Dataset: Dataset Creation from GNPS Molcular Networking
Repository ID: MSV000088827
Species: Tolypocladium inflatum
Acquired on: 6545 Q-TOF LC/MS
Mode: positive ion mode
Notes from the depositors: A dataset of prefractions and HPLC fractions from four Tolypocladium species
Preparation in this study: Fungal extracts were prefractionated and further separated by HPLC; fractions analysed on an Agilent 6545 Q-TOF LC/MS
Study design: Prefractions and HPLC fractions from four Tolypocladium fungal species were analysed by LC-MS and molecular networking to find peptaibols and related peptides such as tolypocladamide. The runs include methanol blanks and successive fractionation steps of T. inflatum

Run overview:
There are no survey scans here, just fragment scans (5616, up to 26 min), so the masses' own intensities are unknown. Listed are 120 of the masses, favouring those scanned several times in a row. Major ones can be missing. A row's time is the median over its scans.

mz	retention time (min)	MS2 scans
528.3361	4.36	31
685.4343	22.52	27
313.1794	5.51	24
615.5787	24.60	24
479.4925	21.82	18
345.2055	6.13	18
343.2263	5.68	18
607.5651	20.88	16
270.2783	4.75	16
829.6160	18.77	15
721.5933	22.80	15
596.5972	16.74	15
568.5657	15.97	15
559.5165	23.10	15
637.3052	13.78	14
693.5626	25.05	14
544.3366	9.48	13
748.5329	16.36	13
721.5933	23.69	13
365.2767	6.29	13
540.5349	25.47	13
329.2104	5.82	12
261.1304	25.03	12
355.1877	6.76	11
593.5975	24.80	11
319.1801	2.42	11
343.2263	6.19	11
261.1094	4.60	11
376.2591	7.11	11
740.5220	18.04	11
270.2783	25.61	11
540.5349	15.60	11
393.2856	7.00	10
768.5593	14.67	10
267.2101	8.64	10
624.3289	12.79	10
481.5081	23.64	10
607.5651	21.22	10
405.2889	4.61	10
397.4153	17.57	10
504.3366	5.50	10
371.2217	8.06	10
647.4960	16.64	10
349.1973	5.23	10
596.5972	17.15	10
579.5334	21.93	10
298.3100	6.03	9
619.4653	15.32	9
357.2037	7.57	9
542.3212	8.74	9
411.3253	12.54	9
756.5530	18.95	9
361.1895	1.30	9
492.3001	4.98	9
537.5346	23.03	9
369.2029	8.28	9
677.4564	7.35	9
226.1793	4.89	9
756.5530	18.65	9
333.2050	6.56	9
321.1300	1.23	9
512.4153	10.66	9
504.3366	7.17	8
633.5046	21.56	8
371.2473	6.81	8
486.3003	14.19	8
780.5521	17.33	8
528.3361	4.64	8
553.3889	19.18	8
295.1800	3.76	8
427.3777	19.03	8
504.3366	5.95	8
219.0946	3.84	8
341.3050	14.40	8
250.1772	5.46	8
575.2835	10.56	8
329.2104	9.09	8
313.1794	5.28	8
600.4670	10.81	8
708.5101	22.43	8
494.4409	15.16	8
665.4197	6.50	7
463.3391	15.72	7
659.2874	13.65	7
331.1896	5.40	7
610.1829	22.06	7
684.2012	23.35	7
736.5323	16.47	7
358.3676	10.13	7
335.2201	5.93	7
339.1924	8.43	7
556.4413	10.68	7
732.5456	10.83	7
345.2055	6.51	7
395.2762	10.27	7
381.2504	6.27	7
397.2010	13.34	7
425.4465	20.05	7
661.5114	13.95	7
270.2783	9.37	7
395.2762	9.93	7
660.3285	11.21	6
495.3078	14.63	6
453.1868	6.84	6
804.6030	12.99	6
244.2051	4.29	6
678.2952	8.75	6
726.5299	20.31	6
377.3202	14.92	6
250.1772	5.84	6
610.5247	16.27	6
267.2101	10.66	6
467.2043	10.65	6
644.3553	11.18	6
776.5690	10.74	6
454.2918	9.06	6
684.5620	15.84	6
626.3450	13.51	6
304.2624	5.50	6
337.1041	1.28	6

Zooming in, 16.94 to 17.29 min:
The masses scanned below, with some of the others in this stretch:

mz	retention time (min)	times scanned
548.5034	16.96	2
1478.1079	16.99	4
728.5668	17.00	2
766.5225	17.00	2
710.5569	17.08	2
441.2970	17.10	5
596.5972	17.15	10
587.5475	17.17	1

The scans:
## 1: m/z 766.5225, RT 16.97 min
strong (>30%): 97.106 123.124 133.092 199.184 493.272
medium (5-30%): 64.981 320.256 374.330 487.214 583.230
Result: Best ion formula, uncertain: C41H77KNO9+. This ion alone may not settle the call.

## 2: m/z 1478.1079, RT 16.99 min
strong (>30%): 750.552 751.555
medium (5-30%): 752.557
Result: Ion formula C82H154N2NaO18+; adduct and structure open. This ion alone may not settle the call. Some main peaks are unassigned, so the spectrum may be mixed.

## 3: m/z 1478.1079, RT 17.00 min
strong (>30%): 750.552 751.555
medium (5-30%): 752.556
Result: Ion formula C82H154N2NaO18+; adduct and structure open. This ion alone may not settle the call. Some main peaks are unassigned, so the spectrum may be mixed.

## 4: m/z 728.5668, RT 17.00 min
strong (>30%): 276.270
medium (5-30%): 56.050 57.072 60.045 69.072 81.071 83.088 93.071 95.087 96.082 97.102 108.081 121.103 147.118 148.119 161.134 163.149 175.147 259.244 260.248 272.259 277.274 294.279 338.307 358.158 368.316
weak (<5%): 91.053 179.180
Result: Ion formula C41H78NO9+; adduct and structure open. This scan alone may not settle the call.

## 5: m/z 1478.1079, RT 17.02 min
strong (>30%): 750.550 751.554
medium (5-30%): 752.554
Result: Ion formula C82H154N2NaO18+; adduct and structure open. This ion alone may not settle the call. Some main peaks are unassigned, so the spectrum may be mixed.

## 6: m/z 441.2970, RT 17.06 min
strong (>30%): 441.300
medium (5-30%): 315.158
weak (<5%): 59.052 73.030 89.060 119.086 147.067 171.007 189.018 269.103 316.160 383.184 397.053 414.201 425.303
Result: Small ions: 119.086 C9H11+, 89.060 C4H9O2+.

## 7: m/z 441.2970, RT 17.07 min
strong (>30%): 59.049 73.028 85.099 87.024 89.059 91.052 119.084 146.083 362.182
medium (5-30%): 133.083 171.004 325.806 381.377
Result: Ion C26H42NaO4+, likely [M+Na]+ of C26H42O4; structure open. This scan alone may not settle the call. (p = 0.75).
Annotated peaks:
- 59.049: C3H7O+
- 73.028: C3H5O2+
Structure candidates for C26H42O4 [M+Na]+, most likely first:
- Diisononyl phthalate, CC(C)CCCCCCOC(=O)c1ccccc1C(=O)OCCCCCCC(C)C 0.24
- Dinonyl phthalate, CCCCCCCCCOC(=O)c1ccccc1C(=O)OCCCCCCCCC 0.04
- Di(2,6-dimethyl-4-heptyl) phthalate, CC(C)CC(CC(C)C)OC(=O)c1ccccc1C(=O)OC(CC(C)C)CC(C)C 0.03
- CCC(C)CCCCCOC(=O)c1ccccc1C(=O)OCC(C)CCC(C)CC 0.03
- Bis(3,5,5-trimethylhexyl) phthalate, CC(CCOC(=O)c1ccccc1C(=O)OCCC(C)CC(C)(C)C)CC(C)(C)C 0.03
- none of these 0.63

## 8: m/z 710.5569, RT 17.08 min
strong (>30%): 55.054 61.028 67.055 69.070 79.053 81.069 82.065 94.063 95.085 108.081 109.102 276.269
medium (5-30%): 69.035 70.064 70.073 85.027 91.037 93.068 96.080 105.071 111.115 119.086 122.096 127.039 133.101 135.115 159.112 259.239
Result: Best ion formula, uncertain: C41H76NO8+. This scan alone may not settle the call. (p = 0.85).
Annotated peaks:
- 55.054: C4H7+
- 61.028: C2H5O2+
- 67.055: C5H7+
- 69.070: C5H9+
- 79.053: C6H7+
- 81.069: C6H9+
- 82.065: C5H8N+
- 95.085: C7H11+
- 96.080: C6H10N+
- 108.081: C7H10N+
- 109.102: C8H13+
- 119.086: C9H11+
- 122.096: C8H12N+
- 127.039: C6H7O3+
- 133.101: C10H13+
- 276.269: C19H34N+

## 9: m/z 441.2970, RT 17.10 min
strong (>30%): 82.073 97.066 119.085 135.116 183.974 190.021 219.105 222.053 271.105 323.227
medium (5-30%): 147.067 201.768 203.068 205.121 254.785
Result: Best ion formula, uncertain: C26H42NaO4+. This scan alone may not settle the call. Some main peaks are unassigned, so the spectrum may be mixed.

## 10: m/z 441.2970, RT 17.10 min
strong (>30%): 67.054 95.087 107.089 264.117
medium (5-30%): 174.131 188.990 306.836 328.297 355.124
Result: Best ion formula, uncertain: C26H42NaO4+. This scan alone may not settle the call. Some main peaks are unassigned, so the spectrum may be mixed.

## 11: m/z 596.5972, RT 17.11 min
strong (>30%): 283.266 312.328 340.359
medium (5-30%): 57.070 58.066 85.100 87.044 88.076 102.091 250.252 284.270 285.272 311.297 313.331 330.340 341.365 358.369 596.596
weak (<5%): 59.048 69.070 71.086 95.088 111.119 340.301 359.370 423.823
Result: Best ion formula, uncertain: C38H78NO3+.

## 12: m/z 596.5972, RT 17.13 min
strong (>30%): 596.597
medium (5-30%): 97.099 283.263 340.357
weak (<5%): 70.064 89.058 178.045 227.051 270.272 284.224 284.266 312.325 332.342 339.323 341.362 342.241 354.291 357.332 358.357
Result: Best ion formula, uncertain: C38H78NO3+. (p = 0.68).
Annotated peaks:
- 70.064: C4H8N+
- 283.263: C18H35O2+
- 312.325: C20H42NO+
- 340.357: C22H46NO+
- 596.597: C38H78NO3+ (precursor)

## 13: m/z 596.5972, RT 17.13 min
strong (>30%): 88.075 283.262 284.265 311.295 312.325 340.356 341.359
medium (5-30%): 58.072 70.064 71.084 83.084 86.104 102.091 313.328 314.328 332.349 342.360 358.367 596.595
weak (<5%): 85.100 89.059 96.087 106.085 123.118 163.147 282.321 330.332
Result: Ion formula C38H78NO3+; adduct and structure open.

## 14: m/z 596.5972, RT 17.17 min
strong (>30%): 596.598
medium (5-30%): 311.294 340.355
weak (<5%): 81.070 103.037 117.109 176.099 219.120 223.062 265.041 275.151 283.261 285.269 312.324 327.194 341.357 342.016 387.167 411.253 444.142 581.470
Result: Ion formula C38H78NO3+; adduct and structure open. This scan alone may not settle the call.

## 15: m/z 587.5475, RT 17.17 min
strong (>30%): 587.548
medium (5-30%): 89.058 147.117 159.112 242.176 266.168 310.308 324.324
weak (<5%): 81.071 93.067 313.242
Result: Small ions: 159.112 C7H15N2O2+, 147.117 C11H15+.

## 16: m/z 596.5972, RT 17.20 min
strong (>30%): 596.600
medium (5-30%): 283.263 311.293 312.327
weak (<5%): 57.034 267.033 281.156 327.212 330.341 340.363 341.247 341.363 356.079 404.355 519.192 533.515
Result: Ion formula C38H78NO3+; adduct and structure open. This scan alone may not settle the call.

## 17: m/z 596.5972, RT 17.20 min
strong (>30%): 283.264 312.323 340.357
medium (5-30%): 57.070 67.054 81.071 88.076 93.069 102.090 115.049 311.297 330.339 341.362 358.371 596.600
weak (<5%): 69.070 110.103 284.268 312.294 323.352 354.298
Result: Ion formula C38H78NO3+; adduct and structure open. This scan alone may not settle the call.

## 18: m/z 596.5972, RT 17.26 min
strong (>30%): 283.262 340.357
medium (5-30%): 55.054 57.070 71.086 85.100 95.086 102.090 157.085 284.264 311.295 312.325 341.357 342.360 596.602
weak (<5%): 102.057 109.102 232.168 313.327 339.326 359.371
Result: Best ion formula, uncertain: C38H78NO3+. (p = 0.59).
Annotated peaks:
- 55.054: C4H7+
- 57.070: C4H9+
- 71.086: C5H11+
- 95.086: C7H11+
- 102.090: C5H12NO+
- 109.102: C8H13+
- 157.085: C8H13O3+
- 283.262: C18H35O2+
- 311.295: C20H39O2+
- 312.325: C20H42NO+
- 340.357: C22H46NO+
- 596.602: C38H78NO3+ (precursor)

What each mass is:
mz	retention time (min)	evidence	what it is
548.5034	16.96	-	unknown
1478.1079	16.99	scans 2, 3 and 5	probably C82H154N2NaO18+ (the spectrum may be mixed)
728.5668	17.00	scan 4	probably C41H78NO9+
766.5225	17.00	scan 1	tentatively C41H77KNO9+
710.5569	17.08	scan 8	tentatively C41H76NO8+
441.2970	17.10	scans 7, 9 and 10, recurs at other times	probably C26H42O4 [M+Na]+ (perhaps background, or a peak's tail)
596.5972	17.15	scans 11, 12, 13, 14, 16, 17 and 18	tentatively C38H78NO3+
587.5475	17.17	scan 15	unknown